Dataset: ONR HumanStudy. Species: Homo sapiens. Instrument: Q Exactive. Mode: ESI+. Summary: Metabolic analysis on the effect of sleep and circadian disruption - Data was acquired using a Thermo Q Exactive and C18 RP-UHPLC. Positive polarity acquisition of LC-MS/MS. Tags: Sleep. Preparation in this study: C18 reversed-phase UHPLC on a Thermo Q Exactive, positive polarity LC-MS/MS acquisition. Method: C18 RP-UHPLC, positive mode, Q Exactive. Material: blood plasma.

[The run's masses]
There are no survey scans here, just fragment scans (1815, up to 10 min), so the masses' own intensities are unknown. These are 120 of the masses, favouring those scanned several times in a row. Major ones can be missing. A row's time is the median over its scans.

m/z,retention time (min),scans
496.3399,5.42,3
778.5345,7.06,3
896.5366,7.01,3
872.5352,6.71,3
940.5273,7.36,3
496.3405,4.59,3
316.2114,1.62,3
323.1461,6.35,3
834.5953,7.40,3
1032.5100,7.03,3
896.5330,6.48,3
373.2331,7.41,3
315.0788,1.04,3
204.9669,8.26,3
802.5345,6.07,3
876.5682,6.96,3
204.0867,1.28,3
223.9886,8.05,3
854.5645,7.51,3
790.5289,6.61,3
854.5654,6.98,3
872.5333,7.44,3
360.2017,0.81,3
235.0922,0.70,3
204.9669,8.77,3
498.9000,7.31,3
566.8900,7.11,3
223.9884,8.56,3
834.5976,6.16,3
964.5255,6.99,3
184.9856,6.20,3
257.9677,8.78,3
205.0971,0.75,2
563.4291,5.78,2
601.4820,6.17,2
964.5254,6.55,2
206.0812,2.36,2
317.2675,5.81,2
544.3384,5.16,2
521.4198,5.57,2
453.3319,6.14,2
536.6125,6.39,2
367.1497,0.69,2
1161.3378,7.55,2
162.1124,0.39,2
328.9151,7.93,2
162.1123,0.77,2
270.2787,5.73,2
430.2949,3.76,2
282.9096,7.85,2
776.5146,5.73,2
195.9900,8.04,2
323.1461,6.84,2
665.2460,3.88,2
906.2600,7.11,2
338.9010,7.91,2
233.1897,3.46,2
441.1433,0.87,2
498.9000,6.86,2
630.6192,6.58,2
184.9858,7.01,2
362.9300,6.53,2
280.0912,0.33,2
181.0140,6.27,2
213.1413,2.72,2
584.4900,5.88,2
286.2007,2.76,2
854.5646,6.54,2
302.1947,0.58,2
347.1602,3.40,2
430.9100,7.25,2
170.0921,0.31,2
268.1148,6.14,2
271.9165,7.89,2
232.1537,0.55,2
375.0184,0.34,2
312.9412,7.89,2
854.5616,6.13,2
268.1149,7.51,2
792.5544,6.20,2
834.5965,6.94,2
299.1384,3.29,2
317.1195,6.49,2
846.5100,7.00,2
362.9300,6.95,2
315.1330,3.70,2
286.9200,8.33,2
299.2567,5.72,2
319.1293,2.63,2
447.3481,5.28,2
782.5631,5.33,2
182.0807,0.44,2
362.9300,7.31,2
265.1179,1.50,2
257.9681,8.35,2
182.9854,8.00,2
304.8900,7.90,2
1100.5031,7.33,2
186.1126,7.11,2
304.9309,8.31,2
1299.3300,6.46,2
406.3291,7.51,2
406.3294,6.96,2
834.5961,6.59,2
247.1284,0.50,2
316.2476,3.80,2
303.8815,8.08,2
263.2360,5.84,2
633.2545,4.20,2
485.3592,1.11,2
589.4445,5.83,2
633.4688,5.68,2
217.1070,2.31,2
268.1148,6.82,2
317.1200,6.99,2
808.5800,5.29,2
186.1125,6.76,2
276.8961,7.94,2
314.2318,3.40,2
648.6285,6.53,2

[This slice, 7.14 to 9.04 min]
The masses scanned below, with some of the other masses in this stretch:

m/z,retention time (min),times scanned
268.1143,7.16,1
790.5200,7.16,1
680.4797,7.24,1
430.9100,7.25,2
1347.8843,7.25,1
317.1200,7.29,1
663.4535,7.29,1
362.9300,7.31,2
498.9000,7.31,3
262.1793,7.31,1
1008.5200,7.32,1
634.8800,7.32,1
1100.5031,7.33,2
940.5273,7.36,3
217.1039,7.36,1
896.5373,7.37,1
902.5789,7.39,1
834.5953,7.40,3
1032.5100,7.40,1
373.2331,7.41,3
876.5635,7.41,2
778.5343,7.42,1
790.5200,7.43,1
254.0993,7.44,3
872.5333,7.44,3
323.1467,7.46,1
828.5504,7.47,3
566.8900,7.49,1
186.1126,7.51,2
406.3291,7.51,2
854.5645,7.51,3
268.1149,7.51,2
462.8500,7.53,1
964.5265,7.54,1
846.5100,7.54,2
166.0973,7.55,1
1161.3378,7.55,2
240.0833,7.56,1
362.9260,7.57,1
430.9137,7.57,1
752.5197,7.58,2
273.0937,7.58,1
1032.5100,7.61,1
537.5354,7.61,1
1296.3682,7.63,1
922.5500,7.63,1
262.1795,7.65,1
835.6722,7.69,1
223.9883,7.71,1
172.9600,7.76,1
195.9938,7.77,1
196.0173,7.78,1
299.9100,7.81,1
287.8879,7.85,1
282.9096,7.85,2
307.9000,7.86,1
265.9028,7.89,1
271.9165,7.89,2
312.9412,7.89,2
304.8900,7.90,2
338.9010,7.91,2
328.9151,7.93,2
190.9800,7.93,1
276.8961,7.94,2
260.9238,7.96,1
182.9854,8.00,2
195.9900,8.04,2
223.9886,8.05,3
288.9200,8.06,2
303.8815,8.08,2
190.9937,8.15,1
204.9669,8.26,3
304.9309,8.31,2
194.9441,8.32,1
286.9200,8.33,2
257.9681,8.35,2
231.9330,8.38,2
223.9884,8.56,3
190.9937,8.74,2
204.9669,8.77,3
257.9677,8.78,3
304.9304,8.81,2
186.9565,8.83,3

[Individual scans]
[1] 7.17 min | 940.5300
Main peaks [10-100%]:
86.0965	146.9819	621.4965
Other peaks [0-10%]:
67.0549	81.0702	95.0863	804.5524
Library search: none. Formula: undetermined. Fragments with one fitting formula: 95.0863 C7H11+, 86.0965 C5H12N+, 81.0702 C6H9+.

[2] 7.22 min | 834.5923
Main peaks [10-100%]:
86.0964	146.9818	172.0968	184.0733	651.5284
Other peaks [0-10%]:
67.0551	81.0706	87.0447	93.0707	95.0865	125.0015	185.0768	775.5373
Ion formula probably C46H86NNaO8P+. This scan alone may not settle the call.
Fragment ions: 172.0968 C8H14NO3+ | 146.9818 C2H5NaO4P+ | 95.0865 C7H11+ | 93.0707 C7H9+ | 87.0447 C4H7O2+ | 86.0964 C5H12N+ | 81.0706 C6H9+ | 67.0551 C5H7+

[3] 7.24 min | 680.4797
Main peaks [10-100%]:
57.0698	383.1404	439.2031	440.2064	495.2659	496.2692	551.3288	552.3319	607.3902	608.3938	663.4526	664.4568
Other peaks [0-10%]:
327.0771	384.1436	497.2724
Likely Tris(2,4-di-tert-butylphenyl)phosphate, CC(C)(C)c1ccc(OP(=O)(Oc2ccc(C(C)(C)C)cc2C(C)(C)C)Oc2ccc(C(C)(C)C)cc2C(C)(C)C)c(C(C)(C)C)c1 (C42H63O4P, [M+NH4]+). Likely class: Organic phosphoric acids and derivatives.
Fragment ions: 663.4526 C42H64O4P+ | 607.3902 C38H56O4P+ | 551.3288 C34H48O4P+ | 495.2659 C30H40O4P+ | 439.2031 C26H32O4P+ | 383.1404 C22H24O4P+ | 327.0771 C18H16O4P+ | 57.0698 C4H9+ from *C(C)(C)C
Ranked candidates for C42H63O4P [M+NH4]+: Tris(2,4-di-tert-butylphenyl)phosphate, CC(C)(C)c1ccc(OP(=O)(Oc2ccc(C(C)(C)C)cc2C(C)(C)C)Oc2ccc(C(C)(C)C)cc2C(C)(C)C)c(C(C)(C)C)c1 0.86 | something else 0.14

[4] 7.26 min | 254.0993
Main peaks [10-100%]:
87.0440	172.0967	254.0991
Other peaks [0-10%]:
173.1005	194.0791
[M+Na]+ of C10H17NO5; best candidate, uncertain: 2-[acetyl(2-acetyloxyethyl)amino]ethyl acetate, CC(=O)OCCN(CCOC(C)=O)C(C)=O. Likely class: Carboxylic acids and derivatives.
Fragment ions: 254.0991 precursor | 194.0791 C8H13NNaO3+ | 172.0967 C8H14NO3+ | 87.0440 C4H7O2+
Ranked candidates for C10H17NO5 [M+Na]+: 2-[acetyl(2-acetyloxyethyl)amino]ethyl acetate, CC(=O)OCCN(CCOC(C)=O)C(C)=O 0.65 | something else 0.35

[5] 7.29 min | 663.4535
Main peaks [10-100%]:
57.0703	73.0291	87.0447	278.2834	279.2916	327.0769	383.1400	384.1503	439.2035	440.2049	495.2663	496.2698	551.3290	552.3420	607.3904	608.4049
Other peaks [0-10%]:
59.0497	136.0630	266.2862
Comes out with scan 3, and the two masses fit one molecule, C42H63O4P, as [M+NH4]+ there and [M+H]+ here. From this scan alone: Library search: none. Formula: undetermined. Precursor loses C4H8 to 607.3904. Fragments with one fitting formula: 87.0447 C4H7O2+, 73.0291 C3H5O2+, 57.0703 C4H9+.

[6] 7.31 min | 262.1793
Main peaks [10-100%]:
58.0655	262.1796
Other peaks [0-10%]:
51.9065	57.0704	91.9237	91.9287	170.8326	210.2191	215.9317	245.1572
Ion C16H24NO2+, likely [M+H]+ of C16H23NO2; structure open. This scan alone may not settle the call.
Fragment ions: 262.1796 precursor | 58.0655 C3H8N+ | 57.0704 C4H9+
Ranked candidates for C16H25NO3 [M+H-H2O]+: Axomadol, COc1cccc(C2(O)CC(O)CCC2CN(C)C)c1 0.10 | something else 0.90

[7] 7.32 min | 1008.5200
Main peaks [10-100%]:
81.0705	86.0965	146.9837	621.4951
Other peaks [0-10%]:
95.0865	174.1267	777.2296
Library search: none. Formula: undetermined. Fragments with one fitting formula: 95.0865 C7H11+, 86.0965 C5H12N+, 81.0705 C6H9+.

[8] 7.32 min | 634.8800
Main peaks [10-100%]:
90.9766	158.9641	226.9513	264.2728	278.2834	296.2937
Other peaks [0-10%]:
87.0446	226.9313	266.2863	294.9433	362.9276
Reads as salt cluster ion.

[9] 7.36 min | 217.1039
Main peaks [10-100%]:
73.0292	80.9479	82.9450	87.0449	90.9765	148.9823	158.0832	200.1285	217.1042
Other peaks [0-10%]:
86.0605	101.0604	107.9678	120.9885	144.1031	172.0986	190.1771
Reads as inorganic or metal-containing ion. This scan alone may not settle the call.

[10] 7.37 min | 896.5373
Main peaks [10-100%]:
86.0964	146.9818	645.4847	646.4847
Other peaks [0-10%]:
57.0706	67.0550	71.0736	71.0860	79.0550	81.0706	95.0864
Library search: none. Formula: undetermined. Fragments with one fitting formula: 95.0864 C7H11+, 86.0964 C5H12N+, 81.0706 C6H9+, 79.0550 C6H7+, 67.0550 C5H7+, 57.0706 C4H9+.

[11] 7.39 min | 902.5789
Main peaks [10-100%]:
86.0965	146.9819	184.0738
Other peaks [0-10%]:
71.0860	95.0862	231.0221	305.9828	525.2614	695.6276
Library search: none. Formula: undetermined. Fragments with one fitting formula: 95.0862 C7H11+, 86.0965 C5H12N+, 71.0860 C5H11+.

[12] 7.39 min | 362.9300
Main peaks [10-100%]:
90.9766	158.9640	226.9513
Reads as salt cluster ion.

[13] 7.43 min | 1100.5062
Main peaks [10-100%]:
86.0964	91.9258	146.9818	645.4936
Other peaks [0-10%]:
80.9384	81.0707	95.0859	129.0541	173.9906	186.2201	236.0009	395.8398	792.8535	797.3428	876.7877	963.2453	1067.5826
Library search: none. Formula: undetermined. Fragments with one fitting formula: 95.0859 C7H11+, 86.0964 C5H12N+, 81.0707 C6H9+.

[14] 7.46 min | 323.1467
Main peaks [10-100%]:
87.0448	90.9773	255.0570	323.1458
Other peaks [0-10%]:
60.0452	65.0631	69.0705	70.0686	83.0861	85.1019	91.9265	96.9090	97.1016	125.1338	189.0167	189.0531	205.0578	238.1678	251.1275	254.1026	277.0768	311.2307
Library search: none. Formula: undetermined. Fragments with one fitting formula: 97.1016 C7H13+, 87.0448 C4H7O2+, 85.1019 C6H13+, 83.0861 C6H11+, 69.0705 C5H9+, 60.0452 C2H6NO+.

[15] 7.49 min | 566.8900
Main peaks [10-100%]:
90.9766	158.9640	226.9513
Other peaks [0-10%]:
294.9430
Reads as salt cluster ion.

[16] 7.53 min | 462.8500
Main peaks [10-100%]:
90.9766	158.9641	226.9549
Likely salt cluster ion: C4H8O10Cl2Na6K+.

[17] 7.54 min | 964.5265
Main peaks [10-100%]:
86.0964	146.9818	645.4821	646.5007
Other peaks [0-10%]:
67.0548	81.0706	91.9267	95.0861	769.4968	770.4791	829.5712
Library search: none. Formula: undetermined. Fragments with one fitting formula: 95.0861 C7H11+, 86.0964 C5H12N+, 67.0548 C5H7+.

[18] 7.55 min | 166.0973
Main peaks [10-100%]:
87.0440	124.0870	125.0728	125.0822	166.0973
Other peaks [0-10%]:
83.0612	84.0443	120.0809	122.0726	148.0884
Ion C8H12N3O+, likely [M+H]+ of C8H11N3O; structure open.
Fragment ions: 166.0973 precursor | 124.0870 C6H10N3+ | 84.0443 C4H6NO+ | 83.0612 C4H7N2+
Ranked candidates for C8H11N3O [M+H]+: N-(2,5-dimethylpyrimidin-4-yl)acetamide, CC(=O)Nc1nc(C)ncc1C (in silico) 0.09 | CC(=O)Nc1cnc(C)nc1C (in silico) 0.04 | CC(=O)Nc1nc(C)cnc1C (in silico) 0.04 | something else 0.83

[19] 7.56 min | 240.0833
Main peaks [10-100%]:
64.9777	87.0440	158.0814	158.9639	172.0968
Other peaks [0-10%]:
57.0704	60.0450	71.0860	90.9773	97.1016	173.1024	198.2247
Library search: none. Formula: undetermined. Fragments with one fitting formula: 158.0814 C7H12NO3+, 87.0440 C4H7O2+, 71.0860 C5H11+, 57.0704 C4H9+.

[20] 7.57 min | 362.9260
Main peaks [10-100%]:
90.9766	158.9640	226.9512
Reads as salt cluster ion.

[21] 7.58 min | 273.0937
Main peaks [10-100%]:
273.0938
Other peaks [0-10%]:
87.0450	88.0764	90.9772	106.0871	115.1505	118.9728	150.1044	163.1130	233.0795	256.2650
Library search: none. Formula: undetermined. Fragments with one fitting formula: 87.0450 C4H7O2+.

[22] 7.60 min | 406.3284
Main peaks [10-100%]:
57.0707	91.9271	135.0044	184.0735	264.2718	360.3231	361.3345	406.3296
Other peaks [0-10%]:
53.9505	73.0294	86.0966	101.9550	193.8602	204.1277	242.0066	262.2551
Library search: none. Formula: undetermined. Precursor loses CH2O2 to 360.3231. Fragments with one fitting formula: 86.0966 C5H12N+, 57.0707 C4H9+.

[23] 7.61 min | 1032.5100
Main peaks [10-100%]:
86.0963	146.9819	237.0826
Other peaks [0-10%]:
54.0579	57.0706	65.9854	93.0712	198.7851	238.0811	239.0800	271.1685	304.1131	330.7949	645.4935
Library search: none. Formula: undetermined. Fragments with one fitting formula: 86.0963 C5H12N+, 57.0706 C4H9+.

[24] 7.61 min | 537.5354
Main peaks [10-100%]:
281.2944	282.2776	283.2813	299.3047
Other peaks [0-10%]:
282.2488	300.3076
Tentatively N-[2-(hexadecanoylamino)ethyl]hexadecanamide, CCCCCCCCCCCCCCCC(=O)NCCNC(=O)CCCCCCCCCCCCCCC or a related isomer (C34H68N2O2, [M+H]+). Likely class: Fatty Acyls.
Fragment ions: 299.3047 C18H39N2O+ | 282.2776 C18H36NO+ | 281.2944 C18H37N2+

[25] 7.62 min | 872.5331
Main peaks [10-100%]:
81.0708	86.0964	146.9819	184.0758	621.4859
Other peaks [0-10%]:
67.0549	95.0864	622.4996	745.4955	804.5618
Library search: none. Formula: undetermined. Fragments with one fitting formula: 95.0864 C7H11+, 86.0964 C5H12N+, 81.0708 C6H9+, 67.0549 C5H7+.

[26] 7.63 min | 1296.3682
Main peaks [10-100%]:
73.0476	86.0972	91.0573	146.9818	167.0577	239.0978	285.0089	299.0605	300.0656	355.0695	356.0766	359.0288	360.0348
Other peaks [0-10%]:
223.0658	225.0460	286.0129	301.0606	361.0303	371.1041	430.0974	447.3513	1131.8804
Reads as siloxane background ion.

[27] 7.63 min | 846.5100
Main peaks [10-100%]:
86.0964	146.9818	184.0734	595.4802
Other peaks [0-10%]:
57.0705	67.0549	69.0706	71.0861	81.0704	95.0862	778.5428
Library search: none. Formula: undetermined. Fragments with one fitting formula: 86.0964 C5H12N+, 81.0704 C6H9+, 71.0861 C5H11+, 69.0706 C5H9+, 67.0549 C5H7+.

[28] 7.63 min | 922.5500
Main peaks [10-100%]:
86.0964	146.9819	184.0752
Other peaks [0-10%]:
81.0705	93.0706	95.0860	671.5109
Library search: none. Formula: undetermined. Fragments with one fitting formula: 93.0706 C7H9+, 86.0964 C5H12N+, 81.0705 C6H9+.

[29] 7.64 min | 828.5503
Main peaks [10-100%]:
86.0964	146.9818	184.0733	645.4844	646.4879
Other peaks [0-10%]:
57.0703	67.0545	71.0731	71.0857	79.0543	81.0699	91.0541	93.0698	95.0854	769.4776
Ion C46H80NNaO8P+, likely [M+Na]+ of C46H80NO8P; structure open. Likely class: Glycerophospholipids.
Fragment ions: 769.4776 C43H71NaO8P+ | 146.9818 C2H5NaO4P+ | 95.0854 C7H11+ | 93.0698 C7H9+ | 91.0541 C7H7+ | 86.0964 C5H12N+ | 81.0699 C6H9+ | 79.0543 C6H7+ | 71.0857 C5H11+ | 67.0545 C5H7+ | 57.0703 C4H9+

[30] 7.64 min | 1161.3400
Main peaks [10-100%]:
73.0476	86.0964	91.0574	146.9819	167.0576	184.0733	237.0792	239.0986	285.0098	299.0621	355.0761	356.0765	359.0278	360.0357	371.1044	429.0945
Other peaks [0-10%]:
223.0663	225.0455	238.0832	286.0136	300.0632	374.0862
Reads as siloxane background ion.

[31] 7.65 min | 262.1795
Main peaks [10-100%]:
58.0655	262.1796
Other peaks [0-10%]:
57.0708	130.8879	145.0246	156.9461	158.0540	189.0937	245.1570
Ion formula probably C16H24NO2+. This scan alone may not settle the call.
Fragment ions: 262.1796 precursor | 58.0655 C3H8N+ | 57.0708 C4H9+
Ranked candidates for C16H25NO3 [M+H-H2O]+: Axomadol, COc1cccc(C2(O)CC(O)CCC2CN(C)C)c1 0.17 | something else 0.83

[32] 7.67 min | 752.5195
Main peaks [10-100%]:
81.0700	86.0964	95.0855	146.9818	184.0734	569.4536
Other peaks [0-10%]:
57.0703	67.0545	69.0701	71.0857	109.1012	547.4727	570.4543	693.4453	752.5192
Ion C40H76NNaO8P+, likely [M+Na]+ of C40H76NO8P; structure open. Likely class: Glycerophospholipids.
Fragment ions: 752.5192 precursor | 693.4453 C37H67NaO8P+ | 146.9818 C2H5NaO4P+ | 109.1012 C8H13+ | 95.0855 C7H11+ | 86.0964 C5H12N+ | 81.0700 C6H9+ | 71.0857 C5H11+ | 69.0701 C5H9+ | 67.0545 C5H7+ | 57.0703 C4H9+

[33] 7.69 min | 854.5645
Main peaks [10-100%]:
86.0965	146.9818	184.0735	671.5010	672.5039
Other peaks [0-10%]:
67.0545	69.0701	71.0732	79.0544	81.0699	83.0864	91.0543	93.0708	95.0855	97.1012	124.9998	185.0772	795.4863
Ion C48H82NNaO8P+, likely [M+Na]+ of C48H82NO8P; structure open. Likely class: Glycerophospholipids.
Fragment ions: 146.9818 C2H5NaO4P+ | 97.1012 C7H13+ | 95.0855 C7H11+ | 93.0708 C7H9+ | 91.0543 C7H7+ | 86.0965 C5H12N+ | 83.0864 C6H11+ | 81.0699 C6H9+ | 79.0544 C6H7+ | 69.0701 C5H9+ | 67.0545 C5H7+

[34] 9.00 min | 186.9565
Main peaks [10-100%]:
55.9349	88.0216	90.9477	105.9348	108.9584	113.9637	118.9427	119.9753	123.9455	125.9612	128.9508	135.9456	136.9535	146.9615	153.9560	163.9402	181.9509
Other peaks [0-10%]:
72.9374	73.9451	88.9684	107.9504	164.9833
Reads as inorganic or metal-containing ion.

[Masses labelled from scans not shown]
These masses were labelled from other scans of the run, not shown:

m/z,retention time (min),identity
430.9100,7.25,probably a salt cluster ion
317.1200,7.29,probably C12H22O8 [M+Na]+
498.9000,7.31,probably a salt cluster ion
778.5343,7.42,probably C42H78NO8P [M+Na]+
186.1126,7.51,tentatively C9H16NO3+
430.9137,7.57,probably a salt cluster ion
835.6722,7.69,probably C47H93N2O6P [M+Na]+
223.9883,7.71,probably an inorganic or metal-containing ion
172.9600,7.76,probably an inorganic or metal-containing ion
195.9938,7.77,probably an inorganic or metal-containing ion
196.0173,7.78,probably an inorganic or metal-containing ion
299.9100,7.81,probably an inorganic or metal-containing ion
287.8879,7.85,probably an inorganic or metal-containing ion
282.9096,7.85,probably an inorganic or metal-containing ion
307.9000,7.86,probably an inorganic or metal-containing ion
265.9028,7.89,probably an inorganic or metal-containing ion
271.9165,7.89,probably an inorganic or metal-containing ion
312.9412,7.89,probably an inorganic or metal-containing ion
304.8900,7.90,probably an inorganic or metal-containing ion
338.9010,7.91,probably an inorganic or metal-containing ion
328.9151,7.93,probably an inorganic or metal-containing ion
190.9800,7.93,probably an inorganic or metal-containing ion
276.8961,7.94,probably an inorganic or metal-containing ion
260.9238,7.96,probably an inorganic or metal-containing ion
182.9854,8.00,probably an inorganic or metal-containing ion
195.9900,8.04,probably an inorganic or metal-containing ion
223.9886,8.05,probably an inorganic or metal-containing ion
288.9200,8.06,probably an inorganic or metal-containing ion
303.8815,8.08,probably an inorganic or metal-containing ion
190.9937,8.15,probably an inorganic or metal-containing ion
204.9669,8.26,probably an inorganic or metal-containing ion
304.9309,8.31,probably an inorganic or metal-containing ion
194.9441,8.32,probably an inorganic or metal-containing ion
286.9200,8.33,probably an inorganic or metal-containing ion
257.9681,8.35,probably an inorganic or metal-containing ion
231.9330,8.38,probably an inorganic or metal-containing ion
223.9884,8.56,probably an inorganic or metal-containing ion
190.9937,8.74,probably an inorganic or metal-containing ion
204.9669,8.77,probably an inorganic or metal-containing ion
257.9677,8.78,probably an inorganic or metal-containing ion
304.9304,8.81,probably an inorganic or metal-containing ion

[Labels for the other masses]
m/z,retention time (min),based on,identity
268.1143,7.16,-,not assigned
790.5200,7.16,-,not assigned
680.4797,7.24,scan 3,"likely Tris(2,4-di-tert-butylphenyl)phosphate, C42H63O4P [M+NH4]+, usually a lab contaminant"
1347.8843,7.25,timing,"probably [2M+Na]+ of the molecule that gives 680.4797 (likely Tris(2,4-di-tert-butylphenyl)phosphate), usually a lab contaminant"
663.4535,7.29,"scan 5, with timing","probably [M+H]+ of the molecule that gives 680.4797 (likely Tris(2,4-di-tert-butylphenyl)phosphate), usually a lab contaminant"
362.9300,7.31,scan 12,probably a salt cluster ion
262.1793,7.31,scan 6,probably C16H23NO2 [M+H]+
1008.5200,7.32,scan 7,not assigned
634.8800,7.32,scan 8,probably a salt cluster ion
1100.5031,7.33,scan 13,not assigned
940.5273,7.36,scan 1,not assigned
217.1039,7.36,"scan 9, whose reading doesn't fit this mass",not assigned
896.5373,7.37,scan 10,not assigned
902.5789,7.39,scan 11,not assigned
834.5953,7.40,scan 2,tentatively C46H86NNaO8P+
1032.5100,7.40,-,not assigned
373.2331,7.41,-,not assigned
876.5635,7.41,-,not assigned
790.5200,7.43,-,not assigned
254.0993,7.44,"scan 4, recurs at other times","tentatively 2-[acetyl(2-acetyloxyethyl)amino]ethyl acetate, C10H17NO5 [M+Na]+, usually a lab contaminant (perhaps background, or a peak's tail)"
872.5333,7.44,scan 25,not assigned
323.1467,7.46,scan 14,not assigned
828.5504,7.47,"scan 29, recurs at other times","probably C46H80NO8P [M+Na]+ (perhaps background, or a peak's tail)"
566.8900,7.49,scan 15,probably a salt cluster ion
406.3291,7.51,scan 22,not assigned
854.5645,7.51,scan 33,probably C48H82NO8P [M+Na]+
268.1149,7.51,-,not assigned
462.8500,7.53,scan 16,probably a salt cluster ion
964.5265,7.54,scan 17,not assigned
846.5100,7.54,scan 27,not assigned
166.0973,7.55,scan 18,probably C8H11N3O [M+H]+
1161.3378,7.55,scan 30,probably a siloxane background ion
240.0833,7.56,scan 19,not assigned
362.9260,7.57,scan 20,probably a salt cluster ion
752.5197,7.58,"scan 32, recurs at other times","probably C40H76NO8P [M+Na]+ (perhaps background, or a peak's tail)"
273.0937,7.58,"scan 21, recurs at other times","not assigned (perhaps background, or a peak's tail)"
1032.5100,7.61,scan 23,not assigned
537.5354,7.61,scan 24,"tentatively N-[2-(hexadecanoylamino)ethyl]hexadecanamide or an isomer, C34H68N2O2 [M+H]+, usually a lab contaminant"
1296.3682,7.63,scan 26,probably a siloxane background ion
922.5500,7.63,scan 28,not assigned
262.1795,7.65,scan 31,tentatively C16H24NO2+
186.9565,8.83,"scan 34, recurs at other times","probably an inorganic or metal-containing ion (perhaps background, or a peak's tail)"

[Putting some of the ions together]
- At 7.24 min, 3 masses probably come from one molecule, likely Tris(2,4-di-tert-butylphenyl)phosphate (C42H63O4P), usually a lab contaminant: 680.4797 [M+NH4]+, 663.4535 [M+H]+ and 1347.8843 [2M+Na]+.